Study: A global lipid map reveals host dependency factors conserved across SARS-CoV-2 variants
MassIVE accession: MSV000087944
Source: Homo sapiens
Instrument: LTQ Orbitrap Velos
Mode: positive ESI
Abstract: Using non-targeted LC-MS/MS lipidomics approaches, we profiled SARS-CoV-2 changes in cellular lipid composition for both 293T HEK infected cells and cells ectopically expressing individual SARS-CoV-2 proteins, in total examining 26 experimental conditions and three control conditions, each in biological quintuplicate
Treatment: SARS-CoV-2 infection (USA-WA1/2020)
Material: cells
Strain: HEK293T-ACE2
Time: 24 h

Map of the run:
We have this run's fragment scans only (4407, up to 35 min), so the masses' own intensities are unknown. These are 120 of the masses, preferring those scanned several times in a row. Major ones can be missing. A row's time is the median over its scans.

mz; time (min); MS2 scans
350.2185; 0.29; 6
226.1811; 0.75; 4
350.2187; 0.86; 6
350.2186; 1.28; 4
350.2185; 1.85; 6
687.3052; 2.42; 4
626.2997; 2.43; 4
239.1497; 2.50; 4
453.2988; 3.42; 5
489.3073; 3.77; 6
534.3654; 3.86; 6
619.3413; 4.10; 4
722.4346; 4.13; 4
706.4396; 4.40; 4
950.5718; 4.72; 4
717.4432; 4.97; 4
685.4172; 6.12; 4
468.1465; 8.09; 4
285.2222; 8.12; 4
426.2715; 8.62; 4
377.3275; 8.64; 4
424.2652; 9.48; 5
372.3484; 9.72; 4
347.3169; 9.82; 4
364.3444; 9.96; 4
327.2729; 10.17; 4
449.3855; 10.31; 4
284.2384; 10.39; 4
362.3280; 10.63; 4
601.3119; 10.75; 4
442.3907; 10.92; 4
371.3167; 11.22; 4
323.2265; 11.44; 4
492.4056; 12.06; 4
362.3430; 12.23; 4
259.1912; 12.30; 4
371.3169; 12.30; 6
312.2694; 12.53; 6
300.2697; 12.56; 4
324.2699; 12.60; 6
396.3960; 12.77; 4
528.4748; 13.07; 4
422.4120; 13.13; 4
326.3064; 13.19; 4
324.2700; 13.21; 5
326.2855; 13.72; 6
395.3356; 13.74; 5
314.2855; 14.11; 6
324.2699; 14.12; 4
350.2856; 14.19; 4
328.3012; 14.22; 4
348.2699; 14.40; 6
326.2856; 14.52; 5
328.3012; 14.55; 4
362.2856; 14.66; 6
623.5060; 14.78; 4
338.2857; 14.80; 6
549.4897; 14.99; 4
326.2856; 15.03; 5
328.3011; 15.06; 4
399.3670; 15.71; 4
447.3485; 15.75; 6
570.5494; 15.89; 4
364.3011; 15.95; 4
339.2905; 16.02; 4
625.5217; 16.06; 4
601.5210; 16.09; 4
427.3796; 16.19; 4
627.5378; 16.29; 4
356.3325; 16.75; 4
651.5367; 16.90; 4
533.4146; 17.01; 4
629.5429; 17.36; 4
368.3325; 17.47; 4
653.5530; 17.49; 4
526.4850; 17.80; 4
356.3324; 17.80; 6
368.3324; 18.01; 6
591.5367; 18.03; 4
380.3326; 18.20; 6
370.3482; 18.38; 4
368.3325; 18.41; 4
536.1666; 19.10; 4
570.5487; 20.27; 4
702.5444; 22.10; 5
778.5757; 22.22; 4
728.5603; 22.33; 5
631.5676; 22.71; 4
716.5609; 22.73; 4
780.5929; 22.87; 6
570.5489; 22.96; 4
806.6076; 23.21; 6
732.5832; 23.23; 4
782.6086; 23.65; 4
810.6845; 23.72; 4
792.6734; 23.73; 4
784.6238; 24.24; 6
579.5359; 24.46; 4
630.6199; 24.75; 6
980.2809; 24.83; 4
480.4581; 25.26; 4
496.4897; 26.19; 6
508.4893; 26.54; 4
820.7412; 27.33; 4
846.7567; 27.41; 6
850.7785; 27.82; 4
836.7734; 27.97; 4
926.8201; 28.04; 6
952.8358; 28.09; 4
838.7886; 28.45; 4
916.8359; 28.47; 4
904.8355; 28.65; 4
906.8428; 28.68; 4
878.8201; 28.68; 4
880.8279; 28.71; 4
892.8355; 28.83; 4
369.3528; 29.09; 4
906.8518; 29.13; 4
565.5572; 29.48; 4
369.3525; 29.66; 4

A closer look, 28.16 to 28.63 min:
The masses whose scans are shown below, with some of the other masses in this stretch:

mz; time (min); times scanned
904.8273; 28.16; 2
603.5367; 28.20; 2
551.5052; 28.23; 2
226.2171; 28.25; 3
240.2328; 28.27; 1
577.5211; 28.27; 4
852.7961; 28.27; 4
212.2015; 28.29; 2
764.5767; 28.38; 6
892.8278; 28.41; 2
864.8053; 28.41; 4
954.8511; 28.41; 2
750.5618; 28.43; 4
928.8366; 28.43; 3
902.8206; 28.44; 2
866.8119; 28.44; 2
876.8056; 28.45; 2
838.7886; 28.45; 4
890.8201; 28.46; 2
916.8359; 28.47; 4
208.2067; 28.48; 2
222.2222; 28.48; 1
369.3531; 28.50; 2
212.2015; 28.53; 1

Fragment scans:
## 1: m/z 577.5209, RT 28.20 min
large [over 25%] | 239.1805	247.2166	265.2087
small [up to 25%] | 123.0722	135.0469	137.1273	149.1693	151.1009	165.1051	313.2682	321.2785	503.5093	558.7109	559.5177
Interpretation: Best ion formula, uncertain: C37H69O4+. Some main peaks are unassigned, so the spectrum may be mixed.

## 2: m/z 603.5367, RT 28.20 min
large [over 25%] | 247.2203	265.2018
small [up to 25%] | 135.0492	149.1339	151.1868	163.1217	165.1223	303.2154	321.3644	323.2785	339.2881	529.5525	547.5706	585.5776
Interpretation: Best ion formula, uncertain: C39H71O4+. Some main peaks are unassigned, so the spectrum may be mixed.

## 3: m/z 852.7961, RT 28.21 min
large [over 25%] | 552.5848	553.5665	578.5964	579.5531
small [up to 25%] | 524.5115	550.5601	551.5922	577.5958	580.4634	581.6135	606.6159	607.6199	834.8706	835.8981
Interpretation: Best ion formula, uncertain: C53H104NO6+. What was isolated is the M+2 isotope of that ion.

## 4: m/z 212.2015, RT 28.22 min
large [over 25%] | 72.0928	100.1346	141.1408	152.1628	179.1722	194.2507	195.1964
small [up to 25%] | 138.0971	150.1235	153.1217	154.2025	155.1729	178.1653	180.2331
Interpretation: Best ion formula, uncertain: C13H26NO+. Some main peaks are unassigned, so the spectrum may be mixed.

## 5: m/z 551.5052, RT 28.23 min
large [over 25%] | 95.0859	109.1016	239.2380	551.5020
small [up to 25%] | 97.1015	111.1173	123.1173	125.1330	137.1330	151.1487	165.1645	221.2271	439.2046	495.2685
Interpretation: Tentative formulas, best first: C35H67O4+, score 0.82. Assuming C35H67O4+: peaks explained: 239.2380 C16H31O+, 221.2271 C16H29+, 165.1645 C12H21+, 151.1487 C11H19+, 137.1330 C10H17+, 125.1330 C9H17+, 123.1173 C9H15+, 111.1173 C8H15+, 109.1016 C8H13+, 97.1015 C7H13+, 95.0859 C7H11+. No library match.

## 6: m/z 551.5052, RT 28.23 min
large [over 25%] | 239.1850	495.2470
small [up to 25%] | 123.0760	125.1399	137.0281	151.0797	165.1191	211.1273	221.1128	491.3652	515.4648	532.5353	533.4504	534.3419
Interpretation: Ion formula C35H67O4+; adduct and structure open. A better scan would help confirm this. Some main peaks are unassigned, so the spectrum may be mixed.

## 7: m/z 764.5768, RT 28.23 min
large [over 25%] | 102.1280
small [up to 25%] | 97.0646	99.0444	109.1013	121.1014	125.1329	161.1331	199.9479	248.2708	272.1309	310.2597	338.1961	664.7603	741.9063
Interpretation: Fragments with one fitting formula: 102.1280 C6H16N+, 99.0444 C5H7O2+. No formula scored well. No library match.

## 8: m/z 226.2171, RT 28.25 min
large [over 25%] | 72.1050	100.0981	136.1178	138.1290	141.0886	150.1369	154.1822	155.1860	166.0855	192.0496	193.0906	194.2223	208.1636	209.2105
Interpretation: Best ion formula, uncertain: C14H28NO+. A better scan would help confirm this. Some main peaks are unassigned, so the spectrum may be mixed.

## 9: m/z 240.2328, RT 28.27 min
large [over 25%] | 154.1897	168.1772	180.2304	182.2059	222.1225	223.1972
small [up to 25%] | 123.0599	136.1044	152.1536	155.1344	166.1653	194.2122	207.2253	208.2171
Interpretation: Best ion formula, uncertain: C15H30NO+. This ion alone may not settle the call. Some main peaks are unassigned, so the spectrum may be mixed.

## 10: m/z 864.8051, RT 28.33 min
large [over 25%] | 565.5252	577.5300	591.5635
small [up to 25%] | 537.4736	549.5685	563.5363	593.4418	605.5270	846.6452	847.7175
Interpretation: Ion formula C54H106NO6+; adduct and structure open. A better scan would help confirm this.

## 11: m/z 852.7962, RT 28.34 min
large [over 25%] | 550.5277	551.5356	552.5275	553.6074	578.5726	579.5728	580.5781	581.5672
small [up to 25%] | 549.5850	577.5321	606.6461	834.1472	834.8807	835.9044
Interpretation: Best ion formula, uncertain: C53H104NO6+. What was isolated is the M+2 isotope of that ion.

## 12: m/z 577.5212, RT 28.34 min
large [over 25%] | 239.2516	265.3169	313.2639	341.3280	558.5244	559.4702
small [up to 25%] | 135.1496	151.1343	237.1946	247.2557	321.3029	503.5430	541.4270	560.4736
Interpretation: Ion formula C37H69O4+; adduct and structure open. A better scan would help confirm this. Some main peaks are unassigned, so the spectrum may be mixed.

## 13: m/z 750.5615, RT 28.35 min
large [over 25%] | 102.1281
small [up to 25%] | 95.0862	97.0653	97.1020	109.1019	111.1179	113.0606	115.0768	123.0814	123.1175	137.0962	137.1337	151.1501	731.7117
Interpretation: Fragments with one fitting formula: 123.1175 C9H15+, 123.0814 C8H11O+, 113.0606 C6H9O2+, 111.1179 C8H15+, 109.1019 C8H13+, 102.1281 C6H16N+, 97.1020 C7H13+, 97.0653 C6H9O+, 95.0862 C7H11+. No formula scored well. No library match.

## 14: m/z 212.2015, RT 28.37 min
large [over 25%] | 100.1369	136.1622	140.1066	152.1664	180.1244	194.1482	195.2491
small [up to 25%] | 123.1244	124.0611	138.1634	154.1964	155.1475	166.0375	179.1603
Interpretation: Best ion formula, uncertain: C13H26NO+. Some main peaks are unassigned, so the spectrum may be mixed.

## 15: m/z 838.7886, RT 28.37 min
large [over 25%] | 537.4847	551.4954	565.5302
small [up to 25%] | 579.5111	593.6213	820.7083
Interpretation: Best ion formula, uncertain: C52H104NO6+. A better scan would help confirm this.

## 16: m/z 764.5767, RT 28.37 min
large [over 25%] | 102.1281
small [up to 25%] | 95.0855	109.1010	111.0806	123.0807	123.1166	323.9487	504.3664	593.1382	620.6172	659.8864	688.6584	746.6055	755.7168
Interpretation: Fragments with one fitting formula: 123.0807 C8H11O+, 109.1010 C8H13+, 102.1281 C6H16N+, 95.0855 C7H11+. No formula scored well. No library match.

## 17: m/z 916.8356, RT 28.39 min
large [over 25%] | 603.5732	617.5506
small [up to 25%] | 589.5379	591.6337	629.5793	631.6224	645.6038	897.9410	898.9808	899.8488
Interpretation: Ion C58H110NO6+, likely [M+NH4]+ of C58H106O6; structure open. Class: Glycerolipids. A better scan would help confirm this.
Annotated peaks: 617.5506 = C40H73O4+; 603.5732 = C40H75O3+

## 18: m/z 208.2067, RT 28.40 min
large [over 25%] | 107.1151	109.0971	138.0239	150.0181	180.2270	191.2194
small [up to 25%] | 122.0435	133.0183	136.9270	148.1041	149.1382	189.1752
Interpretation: Best ion formula, uncertain: C14H26N+. A better scan would help confirm this. Some main peaks are unassigned, so the spectrum may be mixed.

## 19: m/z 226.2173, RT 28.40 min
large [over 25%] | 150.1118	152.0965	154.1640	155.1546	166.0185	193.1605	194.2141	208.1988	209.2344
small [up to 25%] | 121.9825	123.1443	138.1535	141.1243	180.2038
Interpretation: Best ion formula, uncertain: C14H28NO+. A better scan would help confirm this. Some main peaks are unassigned, so the spectrum may be mixed.

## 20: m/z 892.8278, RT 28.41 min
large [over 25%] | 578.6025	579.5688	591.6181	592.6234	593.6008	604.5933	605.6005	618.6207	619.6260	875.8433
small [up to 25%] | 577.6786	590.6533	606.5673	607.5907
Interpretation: Best ion formula, uncertain: C56H108NO6+. What was isolated is the M+2 isotope of that ion.

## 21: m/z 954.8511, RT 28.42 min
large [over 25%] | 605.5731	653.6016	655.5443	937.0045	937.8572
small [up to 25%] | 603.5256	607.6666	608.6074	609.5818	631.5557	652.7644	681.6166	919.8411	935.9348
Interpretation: Best ion formula, uncertain: C61H112NO6+. Some main peaks are unassigned, so the spectrum may be mixed.

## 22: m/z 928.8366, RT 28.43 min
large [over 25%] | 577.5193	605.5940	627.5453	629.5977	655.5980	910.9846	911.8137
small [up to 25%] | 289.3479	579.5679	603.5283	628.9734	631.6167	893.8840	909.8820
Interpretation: Ion formula C59H110NO6+; adduct and structure open.

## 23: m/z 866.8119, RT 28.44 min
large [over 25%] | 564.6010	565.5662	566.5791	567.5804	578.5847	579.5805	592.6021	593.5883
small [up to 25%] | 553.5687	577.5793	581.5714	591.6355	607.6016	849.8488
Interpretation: Best ion formula, uncertain: C54H106NO6+. What was isolated is the M+2 isotope of that ion.

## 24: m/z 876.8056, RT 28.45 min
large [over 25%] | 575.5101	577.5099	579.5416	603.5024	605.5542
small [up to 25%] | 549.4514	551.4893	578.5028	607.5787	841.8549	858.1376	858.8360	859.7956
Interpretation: Ion formula C55H106NO6+; adduct and structure open.

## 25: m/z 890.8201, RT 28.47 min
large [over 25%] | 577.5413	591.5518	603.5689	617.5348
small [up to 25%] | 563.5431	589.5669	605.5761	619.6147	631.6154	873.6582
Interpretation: Best ion formula, uncertain: C56H108NO6+. A better scan would help confirm this.

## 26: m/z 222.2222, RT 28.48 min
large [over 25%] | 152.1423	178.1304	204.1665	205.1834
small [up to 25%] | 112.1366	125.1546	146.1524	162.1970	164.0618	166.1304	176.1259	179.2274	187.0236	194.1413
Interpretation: Best ion formula, uncertain: C15H28N+. A better scan would help confirm this. Some main peaks are unassigned, so the spectrum may be mixed.

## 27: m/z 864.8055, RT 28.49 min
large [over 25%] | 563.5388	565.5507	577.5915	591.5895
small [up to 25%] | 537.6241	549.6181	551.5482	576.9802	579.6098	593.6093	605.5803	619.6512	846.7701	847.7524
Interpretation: Ion formula C54H106NO6+; adduct and structure open. A better scan would help confirm this.

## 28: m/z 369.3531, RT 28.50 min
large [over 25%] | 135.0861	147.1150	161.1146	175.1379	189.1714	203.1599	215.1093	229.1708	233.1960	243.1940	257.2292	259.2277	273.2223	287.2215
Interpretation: Ion formula C27H45+; adduct and structure open. A better scan would help confirm this. Some main peaks are unassigned, so the spectrum may be mixed.

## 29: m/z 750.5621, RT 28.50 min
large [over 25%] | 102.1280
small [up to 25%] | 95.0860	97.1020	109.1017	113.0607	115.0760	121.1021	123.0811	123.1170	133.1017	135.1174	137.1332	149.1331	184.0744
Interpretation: Fragments with one fitting formula: 149.1331 C11H17+, 123.1170 C9H15+, 123.0811 C8H11O+, 121.1021 C9H13+, 115.0760 C6H11O2+, 113.0607 C6H9O2+, 109.1017 C8H13+, 102.1280 C6H16N+, 95.0860 C7H11+. No formula scored well. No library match.

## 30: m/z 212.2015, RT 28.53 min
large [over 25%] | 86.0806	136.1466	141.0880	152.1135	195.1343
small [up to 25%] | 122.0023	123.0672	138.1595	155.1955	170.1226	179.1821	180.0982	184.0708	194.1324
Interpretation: Best ion formula, uncertain: C13H26NO+. Some main peaks are unassigned, so the spectrum may be mixed.

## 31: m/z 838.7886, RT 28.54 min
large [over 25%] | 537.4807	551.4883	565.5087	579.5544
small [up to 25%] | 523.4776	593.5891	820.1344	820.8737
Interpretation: Ion formula C52H104NO6+; adduct and structure open.

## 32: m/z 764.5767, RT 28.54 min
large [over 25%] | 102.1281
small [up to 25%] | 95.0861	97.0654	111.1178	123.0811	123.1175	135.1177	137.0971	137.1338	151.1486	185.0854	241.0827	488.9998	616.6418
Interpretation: Fragments with one fitting formula: 123.1175 C9H15+, 123.0811 C8H11O+, 111.1178 C8H15+, 102.1281 C6H16N+. No formula scored well. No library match.

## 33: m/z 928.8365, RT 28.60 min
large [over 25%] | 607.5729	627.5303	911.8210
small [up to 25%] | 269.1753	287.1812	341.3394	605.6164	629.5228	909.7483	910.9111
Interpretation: Ion formula C59H110NO6+; adduct and structure open. Class: Glycerolipids. A better scan would help confirm this.
Annotated peaks: 607.5729 = C42H73NO+•; 287.1812 = C22H23+; 269.1753 = C15H25O4+

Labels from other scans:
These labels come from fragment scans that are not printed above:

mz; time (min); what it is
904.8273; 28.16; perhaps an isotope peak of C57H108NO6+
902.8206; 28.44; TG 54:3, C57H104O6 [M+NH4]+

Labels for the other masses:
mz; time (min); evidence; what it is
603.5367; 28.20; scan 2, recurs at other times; tentatively C39H71O4+ (the spectrum may be mixed) (perhaps background, or a peak's tail)
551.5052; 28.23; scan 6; probably C35H67O4+ (the spectrum may be mixed)
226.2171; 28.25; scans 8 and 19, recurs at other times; tentatively C14H28NO+ (the spectrum may be mixed) (perhaps background, or a peak's tail)
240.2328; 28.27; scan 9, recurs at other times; tentatively C15H30NO+ (the spectrum may be mixed) (perhaps background, or a peak's tail)
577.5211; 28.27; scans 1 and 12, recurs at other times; tentatively C37H69O4+ (the spectrum may be mixed) (perhaps background, or a peak's tail)
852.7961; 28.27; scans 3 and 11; perhaps an isotope peak of C53H104NO6+
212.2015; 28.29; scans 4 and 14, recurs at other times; tentatively C13H26NO+ (the spectrum may be mixed) (perhaps background, or a peak's tail)
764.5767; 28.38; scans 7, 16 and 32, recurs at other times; no label (perhaps background, or a peak's tail)
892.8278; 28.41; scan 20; perhaps an isotope peak of C56H108NO6+
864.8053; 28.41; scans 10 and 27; probably C54H106NO6+
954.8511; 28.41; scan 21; tentatively C61H112NO6+ (the spectrum may be mixed)
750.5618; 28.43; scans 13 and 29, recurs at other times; no label (perhaps background, or a peak's tail)
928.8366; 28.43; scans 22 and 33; probably C59H110NO6+
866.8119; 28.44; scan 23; perhaps an isotope peak of C54H106NO6+
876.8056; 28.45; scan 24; probably C55H106NO6+
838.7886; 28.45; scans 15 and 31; tentatively C52H104NO6+
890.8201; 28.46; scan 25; tentatively C56H108NO6+
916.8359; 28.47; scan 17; probably C58H106O6 [M+NH4]+
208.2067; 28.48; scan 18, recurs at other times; tentatively C14H26N+ (the spectrum may be mixed) (perhaps background, or a peak's tail)
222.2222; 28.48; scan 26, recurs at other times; tentatively C15H28N+ (the spectrum may be mixed) (perhaps background, or a peak's tail)
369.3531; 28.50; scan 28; probably C27H45+ (the spectrum may be mixed)
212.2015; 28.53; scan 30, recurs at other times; tentatively C13H26NO+ (the spectrum may be mixed) (perhaps background, or a peak's tail)